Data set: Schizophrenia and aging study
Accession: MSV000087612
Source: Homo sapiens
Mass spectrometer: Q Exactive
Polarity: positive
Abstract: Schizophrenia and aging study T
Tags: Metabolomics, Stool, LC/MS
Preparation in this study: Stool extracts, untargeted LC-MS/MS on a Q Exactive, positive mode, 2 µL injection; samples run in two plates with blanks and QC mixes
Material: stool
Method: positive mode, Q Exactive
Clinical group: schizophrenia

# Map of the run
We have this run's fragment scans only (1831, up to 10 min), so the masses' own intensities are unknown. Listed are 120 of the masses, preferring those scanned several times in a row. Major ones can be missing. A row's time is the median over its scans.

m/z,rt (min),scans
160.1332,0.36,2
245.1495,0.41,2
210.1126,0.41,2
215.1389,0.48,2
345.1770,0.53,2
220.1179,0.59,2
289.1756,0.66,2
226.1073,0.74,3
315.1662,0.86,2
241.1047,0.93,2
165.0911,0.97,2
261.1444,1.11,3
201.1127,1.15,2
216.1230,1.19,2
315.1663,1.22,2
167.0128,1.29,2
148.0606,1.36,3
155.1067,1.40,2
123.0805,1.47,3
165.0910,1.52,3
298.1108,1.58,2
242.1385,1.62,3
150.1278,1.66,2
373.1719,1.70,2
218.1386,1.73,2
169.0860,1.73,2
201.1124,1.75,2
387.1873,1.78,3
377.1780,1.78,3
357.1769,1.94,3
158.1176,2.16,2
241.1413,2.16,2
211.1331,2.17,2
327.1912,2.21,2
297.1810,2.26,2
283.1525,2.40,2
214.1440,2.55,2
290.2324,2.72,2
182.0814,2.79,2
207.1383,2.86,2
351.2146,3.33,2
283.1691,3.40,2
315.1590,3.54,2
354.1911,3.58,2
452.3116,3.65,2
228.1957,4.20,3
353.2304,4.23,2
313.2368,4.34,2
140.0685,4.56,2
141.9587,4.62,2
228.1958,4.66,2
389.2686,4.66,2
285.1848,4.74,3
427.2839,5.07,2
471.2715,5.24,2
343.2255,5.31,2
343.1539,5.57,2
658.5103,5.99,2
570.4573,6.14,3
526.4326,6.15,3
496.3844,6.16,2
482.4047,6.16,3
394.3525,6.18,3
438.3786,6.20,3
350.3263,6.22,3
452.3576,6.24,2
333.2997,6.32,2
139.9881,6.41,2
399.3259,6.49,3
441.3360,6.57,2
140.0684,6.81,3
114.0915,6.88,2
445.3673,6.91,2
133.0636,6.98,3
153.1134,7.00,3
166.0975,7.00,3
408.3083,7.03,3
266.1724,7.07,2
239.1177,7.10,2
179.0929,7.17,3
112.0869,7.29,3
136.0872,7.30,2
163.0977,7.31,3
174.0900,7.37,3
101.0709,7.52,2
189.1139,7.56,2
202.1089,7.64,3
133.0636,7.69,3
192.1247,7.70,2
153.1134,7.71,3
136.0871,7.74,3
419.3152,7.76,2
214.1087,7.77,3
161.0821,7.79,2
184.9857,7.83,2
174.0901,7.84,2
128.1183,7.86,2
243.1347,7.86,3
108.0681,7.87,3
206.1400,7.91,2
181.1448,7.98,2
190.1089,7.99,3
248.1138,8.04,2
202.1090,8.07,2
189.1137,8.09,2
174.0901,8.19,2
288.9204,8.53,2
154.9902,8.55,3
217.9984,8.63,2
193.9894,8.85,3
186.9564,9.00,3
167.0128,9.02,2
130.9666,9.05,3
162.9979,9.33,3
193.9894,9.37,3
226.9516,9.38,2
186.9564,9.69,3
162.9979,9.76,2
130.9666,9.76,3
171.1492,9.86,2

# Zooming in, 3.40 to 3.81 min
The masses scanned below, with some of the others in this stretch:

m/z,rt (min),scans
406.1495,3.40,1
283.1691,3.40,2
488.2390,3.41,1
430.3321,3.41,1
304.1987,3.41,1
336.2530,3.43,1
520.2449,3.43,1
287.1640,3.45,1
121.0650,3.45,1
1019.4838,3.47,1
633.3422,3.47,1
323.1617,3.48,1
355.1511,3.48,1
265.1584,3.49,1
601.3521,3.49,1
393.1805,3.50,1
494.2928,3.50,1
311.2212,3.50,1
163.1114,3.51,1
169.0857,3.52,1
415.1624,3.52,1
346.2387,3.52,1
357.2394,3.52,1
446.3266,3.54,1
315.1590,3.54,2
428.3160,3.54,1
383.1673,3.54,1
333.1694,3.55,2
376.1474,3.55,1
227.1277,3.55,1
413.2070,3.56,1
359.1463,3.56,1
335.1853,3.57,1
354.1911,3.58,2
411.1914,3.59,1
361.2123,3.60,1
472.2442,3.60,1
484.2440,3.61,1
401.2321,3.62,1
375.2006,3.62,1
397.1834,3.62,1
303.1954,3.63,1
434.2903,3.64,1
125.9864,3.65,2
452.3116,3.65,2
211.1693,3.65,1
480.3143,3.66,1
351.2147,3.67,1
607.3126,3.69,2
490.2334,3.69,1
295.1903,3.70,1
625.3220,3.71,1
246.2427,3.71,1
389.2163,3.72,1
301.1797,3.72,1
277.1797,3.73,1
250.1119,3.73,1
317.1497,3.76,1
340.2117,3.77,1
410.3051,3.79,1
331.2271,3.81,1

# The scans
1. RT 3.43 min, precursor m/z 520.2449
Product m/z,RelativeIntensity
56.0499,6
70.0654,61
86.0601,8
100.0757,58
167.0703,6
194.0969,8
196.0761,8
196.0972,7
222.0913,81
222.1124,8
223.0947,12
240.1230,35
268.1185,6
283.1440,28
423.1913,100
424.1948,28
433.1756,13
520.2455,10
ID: Best ion formula, uncertain: C29H34N3O6+. (p = 0.56).
Peaks:
- 56.0499 C3H6N+
- 70.0654 C4H8N+
- 86.0601 C4H8NO+
- 100.0757 C5H10NO+
- 167.0703 C9H11O3+
- 194.0969 C14H12N+
- 196.0761 C13H10NO+
- 196.0972 C10H14NO3+
- 222.0913 C15H12NO+
- 222.1124 C12H16NO3+
- 240.1230 C12H18NO4+
- 268.1185 C13H18NO5+
- 283.1440 C17H19N2O2+
- 423.1913 C24H27N2O5+
- 433.1756 C25H25N2O5+
- 520.2455 precursor

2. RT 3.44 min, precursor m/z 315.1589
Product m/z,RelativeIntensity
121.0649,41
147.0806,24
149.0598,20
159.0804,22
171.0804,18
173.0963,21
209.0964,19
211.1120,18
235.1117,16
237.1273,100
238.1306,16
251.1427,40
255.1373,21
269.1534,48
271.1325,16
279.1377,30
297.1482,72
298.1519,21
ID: Ion formula C19H23O4+; adduct and structure open. (p = 0.99).
Peaks:
- 121.0649 C8H9O+
- 147.0806 C10H11O+
- 149.0598 C9H9O2+
- 159.0804 C11H11O+
- 171.0804 C12H11O+
- 173.0963 C12H13O+
- 209.0964 C15H13O+
- 211.1120 C15H15O+
- 235.1117 C17H15O+
- 237.1273 C17H17O+
- 251.1427 C18H19O+
- 255.1373 C17H19O2+
- 269.1534 C18H21O2+
- 271.1325 C17H19O3+
- 279.1377 C19H19O2+
- 297.1482 C19H21O3+

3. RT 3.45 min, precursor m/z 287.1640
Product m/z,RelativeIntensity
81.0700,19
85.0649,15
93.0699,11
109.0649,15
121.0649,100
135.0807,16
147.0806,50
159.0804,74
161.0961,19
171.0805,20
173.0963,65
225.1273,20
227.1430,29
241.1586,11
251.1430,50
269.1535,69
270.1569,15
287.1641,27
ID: Ion formula C18H23O3+; adduct and structure open. (p = 1.00).
Peaks:
- 81.0700 C6H9+
- 85.0649 C5H9O+
- 93.0699 C7H9+
- 109.0649 C7H9O+
- 121.0649 C8H9O+
- 135.0807 C9H11O+
- 147.0806 C10H11O+
- 159.0804 C11H11O+
- 161.0961 C11H13O+
- 171.0805 C12H11O+
- 173.0963 C12H13O+
- 225.1273 C16H17O+
- 227.1430 C16H19O+
- 241.1586 C17H21O+
- 251.1430 C18H19O+
- 269.1535 C18H21O2+
- 287.1641 precursor

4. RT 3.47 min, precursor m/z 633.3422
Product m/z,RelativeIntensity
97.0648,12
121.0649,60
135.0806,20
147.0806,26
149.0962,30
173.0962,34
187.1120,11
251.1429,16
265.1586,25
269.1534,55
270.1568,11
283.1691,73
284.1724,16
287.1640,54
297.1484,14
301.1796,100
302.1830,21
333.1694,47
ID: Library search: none. No confident formula. Low-mass fragments fit 149.0962 C10H13O+, 135.0806 C9H11O+, 121.0649 C8H9O+, 97.0648 C6H9O+.

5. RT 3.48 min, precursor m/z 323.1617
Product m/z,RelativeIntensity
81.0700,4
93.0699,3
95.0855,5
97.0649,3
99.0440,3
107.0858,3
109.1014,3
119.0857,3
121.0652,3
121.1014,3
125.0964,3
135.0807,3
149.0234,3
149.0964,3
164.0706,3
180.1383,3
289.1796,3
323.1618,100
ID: Likely formula C19H24O3 ([M+Na]+, ion C19H24NaO3+). (p = 0.92). Class: Steroids and steroid derivatives. Another ion of the same compound would help confirm this.
Peaks:
- 81.0700 C6H9+
- 93.0699 C7H9+
- 95.0855 C7H11+
- 97.0649 C6H9O+
- 99.0440 C5H7O2+
- 107.0858 C8H11+
- 109.1014 C8H13+
- 119.0857 C9H11+
- 121.0652 C8H9O+
- 121.1014 C9H13+
- 125.0964 C8H13O+
- 135.0807 C9H11O+
- 149.0234 C8H5O3+
- 149.0964 C10H13O+
- 323.1618 precursor

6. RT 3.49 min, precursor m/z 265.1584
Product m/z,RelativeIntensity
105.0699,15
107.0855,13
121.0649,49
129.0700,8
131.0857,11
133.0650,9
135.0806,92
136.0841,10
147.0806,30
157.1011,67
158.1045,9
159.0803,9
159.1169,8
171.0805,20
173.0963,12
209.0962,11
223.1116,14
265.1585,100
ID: Ion formula C19H21O+; adduct and structure open. (p = 1.00). Class: Steroids and steroid derivatives.
Peaks:
- 105.0699 C8H9+
- 107.0855 C8H11+
- 121.0649 C8H9O+
- 129.0700 C10H9+
- 131.0857 C10H11+
- 133.0650 C9H9O+
- 135.0806 C9H11O+
- 147.0806 C10H11O+
- 157.1011 C12H13+
- 159.0803 C11H11O+
- 159.1169 C12H15+
- 171.0805 C12H11O+
- 173.0963 C12H13O+
- 209.0962 C15H13O+
- 223.1116 C16H15O+
- 265.1585 precursor

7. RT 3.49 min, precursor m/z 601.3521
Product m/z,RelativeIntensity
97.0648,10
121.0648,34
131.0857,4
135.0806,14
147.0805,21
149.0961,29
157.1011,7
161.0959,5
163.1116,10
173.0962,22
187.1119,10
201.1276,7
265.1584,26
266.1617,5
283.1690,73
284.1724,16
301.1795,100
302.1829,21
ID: Comes out with scan 5, and together they fit one molecule, C19H24O3, as [M+Na]+ there and [2M+H]+ here. That would make the ion C38H49O6+.
Peaks:
- 97.0648 C6H9O+
- 121.0648 C8H9O+
- 135.0806 C9H11O+
- 147.0805 C10H11O+
- 149.0961 C10H13O+
- 157.1011 C12H13+
- 161.0959 C11H13O+
- 163.1116 C11H15O+
- 173.0962 C12H13O+
- 187.1119 C13H15O+
- 201.1276 C14H17O+
- 265.1584 C19H21O+
- 283.1690 C19H23O2+
- 301.1795 C19H25O3+

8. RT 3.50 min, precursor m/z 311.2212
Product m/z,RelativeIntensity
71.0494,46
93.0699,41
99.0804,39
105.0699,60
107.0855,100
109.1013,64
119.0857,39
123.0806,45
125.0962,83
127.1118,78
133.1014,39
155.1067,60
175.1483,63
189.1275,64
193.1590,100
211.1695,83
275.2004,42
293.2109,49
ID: Ion formula C18H31O4+; adduct and structure open. (p = 1.00).
Peaks:
- 71.0494 C4H7O+
- 93.0699 C7H9+
- 99.0804 C6H11O+
- 105.0699 C8H9+
- 107.0855 C8H11+
- 109.1013 C8H13+
- 119.0857 C9H11+
- 123.0806 C8H11O+
- 125.0962 C8H13O+
- 127.1118 C8H15O+
- 133.1014 C10H13+
- 155.1067 C9H15O2+
- 175.1483 C13H19+
- 193.1590 C13H21O+
- 211.1695 C13H23O2+
- 275.2004 C18H27O2+
- 293.2109 C18H29O3+

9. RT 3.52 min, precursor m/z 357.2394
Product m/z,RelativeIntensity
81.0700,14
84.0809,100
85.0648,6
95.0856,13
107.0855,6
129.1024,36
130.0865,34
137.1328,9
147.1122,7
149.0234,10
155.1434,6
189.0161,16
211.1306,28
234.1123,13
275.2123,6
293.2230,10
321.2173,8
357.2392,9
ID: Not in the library, but it fragments like FA 12:2 amide of lysine offset by +31.9898 = +O2. So [M+H]+ of C18H32N2O5. The formula is firmer than the structure.
Peaks:
- 81.0700 C6H9+
- 84.0809 C5H10N+
- 85.0648 C5H9O+
- 95.0856 C7H11+
- 107.0855 C8H11+
- 129.1024 C6H13N2O+
- 130.0865 C6H12NO2+
- 147.1122 C6H15N2O2+
- 321.2173 C18H29N2O3+
- 357.2392 precursor

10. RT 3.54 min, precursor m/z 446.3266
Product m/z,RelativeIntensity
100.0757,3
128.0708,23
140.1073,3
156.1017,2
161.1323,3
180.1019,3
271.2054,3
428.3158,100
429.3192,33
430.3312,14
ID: Ion formula C27H44NO4+; adduct and structure open. (p = 1.00). Class: Steroids and steroid derivatives.
Peaks:
- 128.0708 C6H10NO2+
- 428.3158 C27H42NO3+

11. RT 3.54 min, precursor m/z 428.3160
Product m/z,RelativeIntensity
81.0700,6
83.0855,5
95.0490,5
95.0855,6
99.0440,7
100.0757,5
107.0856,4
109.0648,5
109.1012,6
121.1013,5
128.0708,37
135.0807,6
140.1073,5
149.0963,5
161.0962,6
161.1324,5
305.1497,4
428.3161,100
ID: Best ion formula, uncertain: C27H42NO3+. (p = 0.59).
Peaks:
- 81.0700 C6H9+
- 83.0855 C6H11+
- 95.0490 C6H7O+
- 95.0855 C7H11+
- 99.0440 C5H7O2+
- 100.0757 C5H10NO+
- 107.0856 C8H11+
- 109.0648 C7H9O+
- 109.1012 C8H13+
- 121.1013 C9H13+
- 128.0708 C6H10NO2+
- 135.0807 C9H11O+
- 140.1073 C8H14NO+
- 149.0963 C10H13O+
- 161.0962 C11H13O+
- 161.1324 C12H17+
- 428.3161 precursor

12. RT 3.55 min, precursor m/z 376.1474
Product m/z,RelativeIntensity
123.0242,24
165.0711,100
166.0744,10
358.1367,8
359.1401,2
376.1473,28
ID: [M+H]+ of Haloperidol (C21H23ClFNO2); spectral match. c1cc(F)ccc1C(=O)CCCN1CCC(O)(c2ccc(Cl)cc2)CC1. Compound class: Organic oxygen compounds > Organooxygen compounds.
Peaks:
- 123.0242 C7H4FO+ from *C(=O)c1ccc(F)cc1
- 165.0711 C10H10FO+ from *CCCC(=O)c1ccc(F)cc1
- 358.1367 C21H22ClFNO+
- 376.1473 precursor

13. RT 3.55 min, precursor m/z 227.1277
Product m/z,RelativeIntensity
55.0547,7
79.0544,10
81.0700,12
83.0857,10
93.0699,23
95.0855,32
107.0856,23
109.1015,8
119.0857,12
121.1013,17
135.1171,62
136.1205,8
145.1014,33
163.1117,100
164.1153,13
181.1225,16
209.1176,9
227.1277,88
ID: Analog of Dodecanedioic acid (O=C(O)CCCCCCCCCCC(=O)O); mass difference -4.0313, -H4. So [M+H]+ of C12H18O4. The link is tentative.
Peaks:
- 55.0547 C4H7+
- 79.0544 C6H7+
- 81.0700 C6H9+
- 83.0857 C6H11+
- 93.0699 C7H9+
- 95.0855 C7H11+
- 107.0856 C8H11+
- 109.1015 C8H13+
- 119.0857 C9H11+
- 121.1013 C9H13+
- 135.1171 C10H15+
- 145.1014 C11H13+
- 163.1117 C11H15O+
- 181.1225 C11H17O2+
- 209.1176 C12H17O3+
- 227.1277 precursor

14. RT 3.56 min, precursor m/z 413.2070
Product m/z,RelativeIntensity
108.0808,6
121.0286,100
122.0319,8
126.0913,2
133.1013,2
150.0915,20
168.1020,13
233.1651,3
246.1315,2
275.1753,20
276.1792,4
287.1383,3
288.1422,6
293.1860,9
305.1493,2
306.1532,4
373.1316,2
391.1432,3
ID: Ion formula C23H29N2O5+; adduct and structure open. (p = 0.97).
Peaks:
- 108.0808 C7H10N+
- 121.0286 C7H5O2+
- 150.0915 C9H12NO+
- 168.1020 C9H14NO2+
- 275.1753 C16H23N2O2+
- 293.1860 C16H25N2O3+

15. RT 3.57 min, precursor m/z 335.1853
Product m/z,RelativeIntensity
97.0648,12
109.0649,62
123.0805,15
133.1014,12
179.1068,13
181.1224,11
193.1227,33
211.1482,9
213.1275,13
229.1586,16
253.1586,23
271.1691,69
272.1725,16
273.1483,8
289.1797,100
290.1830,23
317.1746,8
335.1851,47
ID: Ion formula C19H27O5+; adduct and structure open. (p = 1.00).
Peaks:
- 97.0648 C6H9O+
- 109.0649 C7H9O+
- 123.0805 C8H11O+
- 133.1014 C10H13+
- 179.1068 C11H15O2+
- 181.1224 C11H17O2+
- 193.1227 C12H17O2+
- 211.1482 C16H19+
- 213.1275 C15H17O+
- 229.1586 C16H21O+
- 253.1586 C18H21O+
- 271.1691 C18H23O2+
- 273.1483 C17H21O3+
- 289.1797 C18H25O3+
- 317.1746 C19H25O4+
- 335.1851 precursor

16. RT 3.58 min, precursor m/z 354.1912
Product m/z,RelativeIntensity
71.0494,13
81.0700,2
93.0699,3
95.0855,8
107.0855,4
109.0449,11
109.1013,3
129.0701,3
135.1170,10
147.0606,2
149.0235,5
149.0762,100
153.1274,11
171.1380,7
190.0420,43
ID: Best ion formula, uncertain: C18H28NO6+. Another ion of the same compound would help confirm this. Some main peaks are unassigned, so the spectrum may be mixed.

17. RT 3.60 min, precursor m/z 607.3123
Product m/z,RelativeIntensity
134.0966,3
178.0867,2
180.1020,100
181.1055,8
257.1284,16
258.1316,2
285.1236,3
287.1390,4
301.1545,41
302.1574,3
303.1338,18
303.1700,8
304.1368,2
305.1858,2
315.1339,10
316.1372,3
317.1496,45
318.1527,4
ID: Ion formula C33H43N4O7+; adduct and structure open. (p = 0.93). Class: Tetrapyrroles and derivatives. A better scan would help confirm this.
Peaks:
- 180.1020 C10H14NO2+
- 257.1284 C15H17N2O2+
- 287.1390 C16H19N2O3+
- 301.1545 C17H21N2O3+
- 303.1338 C16H19N2O4+
- 303.1700 C17H23N2O3+
- 315.1339 C17H19N2O4+
- 317.1496 C17H21N2O4+

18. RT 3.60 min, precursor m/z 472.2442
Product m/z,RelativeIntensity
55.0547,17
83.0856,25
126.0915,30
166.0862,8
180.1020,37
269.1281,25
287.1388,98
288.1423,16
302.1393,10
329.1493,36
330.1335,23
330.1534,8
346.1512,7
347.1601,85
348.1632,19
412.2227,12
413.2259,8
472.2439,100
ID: Likely formula C25H33N3O6 ([M+H]+, ion C25H34N3O6+). (p = 0.91). Class: Tetrapyrroles and derivatives.
Peaks:
- 55.0547 C4H7+
- 83.0856 C6H11+
- 126.0915 C7H12NO+
- 166.0862 C9H12NO2+
- 180.1020 C10H14NO2+
- 269.1281 C16H17N2O2+
- 287.1388 C16H19N2O3+
- 302.1393 C17H20NO4+
- 329.1493 C18H21N2O4+
- 330.1335 C18H20NO5+
- 347.1601 C18H23N2O5+
- 412.2227 C23H30N3O4+
- 472.2439 precursor

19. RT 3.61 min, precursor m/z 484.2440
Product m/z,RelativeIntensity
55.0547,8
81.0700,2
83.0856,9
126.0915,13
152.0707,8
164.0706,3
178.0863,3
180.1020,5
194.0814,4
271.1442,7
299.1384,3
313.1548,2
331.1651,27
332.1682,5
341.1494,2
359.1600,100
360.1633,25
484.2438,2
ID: Ion formula C26H34N3O6+; adduct and structure open. (p = 0.98). Class: Tetrapyrroles and derivatives.
Peaks:
- 55.0547 C4H7+
- 83.0856 C6H11+
- 126.0915 C7H12NO+
- 152.0707 C8H10NO2+
- 180.1020 C10H14NO2+
- 271.1442 C16H19N2O2+
- 331.1651 C18H23N2O4+
- 359.1600 C19H23N2O5+
- 484.2438 precursor

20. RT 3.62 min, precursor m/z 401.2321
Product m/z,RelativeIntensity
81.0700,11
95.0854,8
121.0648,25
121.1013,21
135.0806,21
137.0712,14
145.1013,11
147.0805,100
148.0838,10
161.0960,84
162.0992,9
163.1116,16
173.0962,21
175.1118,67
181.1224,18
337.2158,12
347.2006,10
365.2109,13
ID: Ion formula C24H33O5+; adduct and structure open. (p = 1.00). Class: Steroids and steroid derivatives.
Peaks:
- 81.0700 C6H9+
- 95.0854 C7H11+
- 121.0648 C8H9O+
- 121.1013 C9H13+
- 135.0806 C9H11O+
- 145.1013 C11H13+
- 147.0805 C10H11O+
- 161.0960 C11H13O+
- 163.1116 C11H15O+
- 173.0962 C12H13O+
- 175.1118 C12H15O+
- 181.1224 C11H17O2+
- 337.2158 C23H29O2+
- 347.2006 C24H27O2+
- 365.2109 C24H29O3+

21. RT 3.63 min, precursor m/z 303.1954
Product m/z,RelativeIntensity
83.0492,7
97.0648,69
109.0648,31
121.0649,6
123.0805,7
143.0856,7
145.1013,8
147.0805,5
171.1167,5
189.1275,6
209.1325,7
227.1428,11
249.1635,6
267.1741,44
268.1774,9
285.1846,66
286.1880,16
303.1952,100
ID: Likely formula C19H26O3 ([M+H]+, ion C19H27O3+). (p = 0.99).
Peaks:
- 83.0492 C5H7O+
- 97.0648 C6H9O+
- 109.0648 C7H9O+
- 121.0649 C8H9O+
- 123.0805 C8H11O+
- 143.0856 C11H11+
- 145.1013 C11H13+
- 147.0805 C10H11O+
- 171.1167 C13H15+
- 189.1275 C13H17O+
- 209.1325 C16H17+
- 227.1428 C16H19O+
- 249.1635 C19H21+
- 267.1741 C19H23O+
- 285.1846 C19H25O2+
- 303.1952 precursor
Chance of each structure for C19H26O3 [M+H]+:
- 4-Androsten-11beta-ol-3,17-dione, CC12CC(O)C3C(CCC4=CC(=O)CCC43C)C1CCC2=O 0.32
- 9alpha-hydroxy-androst-4-ene-3,17-dione, CC12CCC3(O)C(CCC4=CC(=O)CCC43C)C1CCC2=O 0.15
- 12beta-hydroxyandrost-4-ene-3,17-dione, CC12CCC(=O)C=C1CCC1C2CC(O)C2(C)C(=O)CCC12 0.13
- CC12CCC3C4(C)CCC(=O)C=C4CCC3(O)C1CCC2=O 0.10
- something else 0.30

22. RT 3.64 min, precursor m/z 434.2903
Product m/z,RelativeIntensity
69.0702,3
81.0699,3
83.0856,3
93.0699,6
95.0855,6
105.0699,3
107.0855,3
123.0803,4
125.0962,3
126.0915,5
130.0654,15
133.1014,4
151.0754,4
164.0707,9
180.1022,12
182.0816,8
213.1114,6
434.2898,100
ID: Best ion formula, uncertain: C25H40NO5+. (p = 0.86).
Peaks:
- 69.0702 C5H9+
- 81.0699 C6H9+
- 83.0856 C6H11+
- 93.0699 C7H9+
- 95.0855 C7H11+
- 105.0699 C8H9+
- 107.0855 C8H11+
- 123.0803 C8H11O+
- 125.0962 C8H13O+
- 126.0915 C7H12NO+
- 130.0654 C9H8N+
- 133.1014 C10H13+
- 151.0754 C9H11O2+
- 164.0707 C9H10NO2+
- 180.1022 C10H14NO2+
- 182.0816 C9H12NO3+
- 213.1114 C11H17O4+
- 434.2898 precursor

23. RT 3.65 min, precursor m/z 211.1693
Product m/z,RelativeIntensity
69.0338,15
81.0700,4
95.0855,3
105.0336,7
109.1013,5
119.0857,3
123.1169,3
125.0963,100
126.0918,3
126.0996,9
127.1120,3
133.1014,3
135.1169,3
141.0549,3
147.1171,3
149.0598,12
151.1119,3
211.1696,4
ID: Ion formula C13H23O2+; adduct and structure open. (p = 0.99).
Peaks:
- 69.0338 C4H5O+
- 81.0700 C6H9+
- 109.1013 C8H13+
- 125.0963 C8H13O+
- 211.1696 precursor

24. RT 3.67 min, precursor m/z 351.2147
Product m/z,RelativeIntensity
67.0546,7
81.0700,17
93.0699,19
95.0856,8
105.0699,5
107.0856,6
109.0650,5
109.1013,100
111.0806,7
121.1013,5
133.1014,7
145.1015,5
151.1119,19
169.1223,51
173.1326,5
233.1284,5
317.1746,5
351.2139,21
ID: Best ion formula, uncertain: C18H32NaO5+. Another ion of the same compound would help confirm this. (p = 0.72).
Peaks:
- 67.0546 C5H7+
- 81.0700 C6H9+
- 93.0699 C7H9+
- 95.0856 C7H11+
- 105.0699 C8H9+
- 107.0856 C8H11+
- 109.0650 C7H9O+
- 109.1013 C8H13+
- 111.0806 C7H11O+
- 121.1013 C9H13+
- 133.1014 C10H13+
- 145.1015 C11H13+
- 151.1119 C10H15O+
- 169.1223 C10H17O2+
- 173.1326 C13H17+
- 351.2139 precursor

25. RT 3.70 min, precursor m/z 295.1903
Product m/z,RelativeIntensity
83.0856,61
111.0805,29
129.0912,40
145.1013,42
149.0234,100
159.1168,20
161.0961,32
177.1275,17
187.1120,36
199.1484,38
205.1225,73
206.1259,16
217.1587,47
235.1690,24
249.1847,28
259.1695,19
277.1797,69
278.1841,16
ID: Likely formula C17H26O4 ([M+H]+, ion C17H27O4+). (p = 0.84).
Peaks:
- 83.0856 C6H11+
- 111.0805 C7H11O+
- 129.0912 C7H13O2+
- 145.1013 C11H13+
- 149.0234 C8H5O3+
- 159.1168 C12H15+
- 161.0961 C11H13O+
- 177.1275 C12H17O+
- 199.1484 C15H19+
- 205.1225 C13H17O2+
- 217.1587 C15H21O+
- 235.1690 C15H23O2+
- 249.1847 C16H25O2+
- 259.1695 C17H23O2+
- 277.1797 C17H25O3+
Chance of each structure for C17H26O4 [M+H]+:
- CC(=O)C(C)C1CCC2C(CCC(=O)O)C(=O)CCC12C 0.33
- something else 0.67

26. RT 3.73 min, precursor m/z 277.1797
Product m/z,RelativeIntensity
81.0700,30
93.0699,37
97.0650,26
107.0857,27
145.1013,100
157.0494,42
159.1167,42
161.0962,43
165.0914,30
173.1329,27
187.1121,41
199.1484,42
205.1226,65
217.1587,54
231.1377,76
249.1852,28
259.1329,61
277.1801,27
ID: Elutes with scan 25, and the two masses fit one molecule, C17H26O4, as [M+H]+ there and [M+H-H2O]+ here. That would make the ion C17H25O3+.
Peaks:
- 81.0700 C6H9+
- 93.0699 C7H9+
- 97.0650 C6H9O+
- 107.0857 C8H11+
- 145.1013 C11H13+
- 159.1167 C12H15+
- 161.0962 C11H13O+
- 165.0914 C10H13O2+
- 173.1329 C13H17+
- 187.1121 C13H15O+
- 199.1484 C15H19+
- 205.1226 C13H17O2+
- 217.1587 C15H21O+
- 231.1377 C15H19O2+
- 249.1852 C16H25O2+
- 277.1801 precursor

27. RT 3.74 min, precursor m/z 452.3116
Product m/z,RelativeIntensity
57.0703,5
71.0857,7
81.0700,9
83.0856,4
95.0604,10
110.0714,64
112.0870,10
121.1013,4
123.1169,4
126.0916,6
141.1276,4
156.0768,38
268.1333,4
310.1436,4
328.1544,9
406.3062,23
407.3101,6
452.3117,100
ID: Likely formula C24H41N3O5 ([M+H]+, ion C24H42N3O5+). (p = 0.80).
Peaks:
- 57.0703 C4H9+
- 71.0857 C5H11+
- 81.0700 C6H9+
- 83.0856 C6H11+
- 95.0604 C5H7N2+
- 110.0714 C5H8N3+
- 112.0870 C5H10N3+
- 121.1013 C9H13+
- 123.1169 C9H15+
- 126.0916 C7H12NO+
- 141.1276 C9H17O+
- 156.0768 C6H10N3O2+
- 406.3062 C23H40N3O3+
- 452.3117 precursor
Chance of each structure for C24H41N3O5 [M+H]+:
- O=C(CCCCCCCC1OC1CCCCCCCCO)NC(Cc1cnc[nH]1)C(=O)O (in silico) 0.08
- O=C(O)CCCCCCCCCCCCCCCCC(=O)NC(Cc1cnc[nH]1)C(=O)O (in silico) 0.08
- something else 0.84

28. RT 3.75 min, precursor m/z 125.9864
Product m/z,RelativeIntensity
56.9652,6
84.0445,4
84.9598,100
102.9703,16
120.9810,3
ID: Probably not a sample metabolite as such: calcium adduct ion, CaC3H4NO2+. (p = 0.65)

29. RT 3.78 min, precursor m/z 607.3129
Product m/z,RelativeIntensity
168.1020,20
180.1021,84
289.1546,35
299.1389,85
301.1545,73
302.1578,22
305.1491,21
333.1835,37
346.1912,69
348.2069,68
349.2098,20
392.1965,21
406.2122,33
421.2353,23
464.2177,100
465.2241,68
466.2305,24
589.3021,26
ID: Likely formula C33H42N4O7 ([M+H]+, ion C33H43N4O7+). (p = 0.93). Class: Tetrapyrroles and derivatives.
Peaks:
- 168.1020 C9H14NO2+
- 180.1021 C10H14NO2+
- 289.1546 C16H21N2O3+
- 299.1389 C17H19N2O3+
- 301.1545 C17H21N2O3+
- 305.1491 C16H21N2O4+
- 333.1835 C21H23N3O+•
- 346.1912 C22H24N3O+
- 348.2069 C22H26N3O+
- 392.1965 C23H26N3O3+
- 406.2122 C24H28N3O3+
- 421.2353 C25H31N3O3+•
- 464.2177 C26H30N3O5+
- 589.3021 C33H41N4O6+

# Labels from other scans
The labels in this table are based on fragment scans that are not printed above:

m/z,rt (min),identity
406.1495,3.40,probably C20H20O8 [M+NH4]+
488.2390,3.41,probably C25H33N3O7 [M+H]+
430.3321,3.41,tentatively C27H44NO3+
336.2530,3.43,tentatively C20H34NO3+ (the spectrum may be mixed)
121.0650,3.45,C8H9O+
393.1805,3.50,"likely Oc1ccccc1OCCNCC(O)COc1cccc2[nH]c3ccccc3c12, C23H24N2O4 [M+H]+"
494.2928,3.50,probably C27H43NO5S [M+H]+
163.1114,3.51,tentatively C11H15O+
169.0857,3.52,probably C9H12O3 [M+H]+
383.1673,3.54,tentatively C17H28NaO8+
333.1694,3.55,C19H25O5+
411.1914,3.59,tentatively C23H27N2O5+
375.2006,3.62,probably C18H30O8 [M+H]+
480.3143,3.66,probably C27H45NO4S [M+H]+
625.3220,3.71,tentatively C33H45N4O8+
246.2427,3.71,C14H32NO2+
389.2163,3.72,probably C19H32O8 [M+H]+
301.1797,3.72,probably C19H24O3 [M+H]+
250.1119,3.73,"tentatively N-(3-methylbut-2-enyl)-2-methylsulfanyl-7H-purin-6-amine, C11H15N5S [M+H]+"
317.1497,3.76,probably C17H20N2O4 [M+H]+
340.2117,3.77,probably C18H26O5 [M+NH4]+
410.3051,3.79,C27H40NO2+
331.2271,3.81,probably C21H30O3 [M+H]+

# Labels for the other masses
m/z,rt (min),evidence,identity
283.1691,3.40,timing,probably [M+H-H2O]+ of the molecule that gives 323.1617 (C19H24O3)
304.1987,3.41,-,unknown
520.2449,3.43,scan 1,tentatively C29H34N3O6+
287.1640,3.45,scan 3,C18H23O3+
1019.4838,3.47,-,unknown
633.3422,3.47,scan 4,unknown
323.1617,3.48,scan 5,probably C19H24O3 [M+Na]+
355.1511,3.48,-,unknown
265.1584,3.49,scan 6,C19H21O+
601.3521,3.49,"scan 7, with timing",probably [2M+H]+ of the molecule that gives 323.1617 (C19H24O3)
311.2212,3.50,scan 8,C18H31O4+
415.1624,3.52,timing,probably [M+Na]+ of the molecule that gives 393.1805 (likely Oc1ccccc1OCCNCC(O)COc1cccc2[nH]c3ccccc3c12)
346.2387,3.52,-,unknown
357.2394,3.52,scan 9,probably C18H32N2O5 [M+H]+
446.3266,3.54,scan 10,C27H44NO4+
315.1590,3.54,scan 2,C19H23O4+
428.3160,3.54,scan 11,tentatively C27H42NO3+
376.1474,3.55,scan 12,"putatively Haloperidol, C21H23ClFNO2 [M+H]+"
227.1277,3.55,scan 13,probably C12H18O4 [M+H]+
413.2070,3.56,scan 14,C23H29N2O5+
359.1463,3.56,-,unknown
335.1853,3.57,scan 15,C19H27O5+
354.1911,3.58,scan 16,tentatively C18H28NO6+ (the spectrum may be mixed)
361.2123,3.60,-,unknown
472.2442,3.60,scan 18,probably C25H33N3O6 [M+H]+
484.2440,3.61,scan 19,C26H34N3O6+
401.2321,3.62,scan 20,C24H33O5+
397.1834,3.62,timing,probably [M+Na]+ of the molecule that gives 375.2006 (C18H30O8)
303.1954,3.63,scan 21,probably C19H26O3 [M+H]+
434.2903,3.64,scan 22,tentatively C25H40NO5+
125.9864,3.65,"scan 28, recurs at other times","probably a calcium adduct ion (perhaps background, or a peak's tail)"
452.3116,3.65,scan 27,probably C24H41N3O5 [M+H]+
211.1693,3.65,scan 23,C13H23O2+
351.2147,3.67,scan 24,tentatively C18H32NaO5+
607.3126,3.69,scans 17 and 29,probably C33H42N4O7 [M+H]+
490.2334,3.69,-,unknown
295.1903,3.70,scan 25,probably C17H26O4 [M+H]+
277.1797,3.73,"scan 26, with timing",probably [M+H-H2O]+ of the molecule that gives 295.1903 (C17H26O4)

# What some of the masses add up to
- At 3.48 min, 3 masses probably come from one molecule, C19H24O3: 323.1617 [M+Na]+, 283.1691 [M+H-H2O]+ and 601.3521 [2M+H]+.
- At 3.50 min, 2 masses probably come from one molecule, likely Oc1ccccc1OCCNCC(O)COc1cccc2[nH]c3ccccc3c12 (C23H24N2O4): 393.1805 [M+H]+ and 415.1624 [M+Na]+.
- At 3.62 min, 2 masses probably come from one molecule, C18H30O8: 375.2006 [M+H]+ and 397.1834 [M+Na]+.
- At 3.70 min, 2 masses probably come from one molecule, C17H26O4: 295.1903 [M+H]+ and 277.1797 [M+H-H2O]+.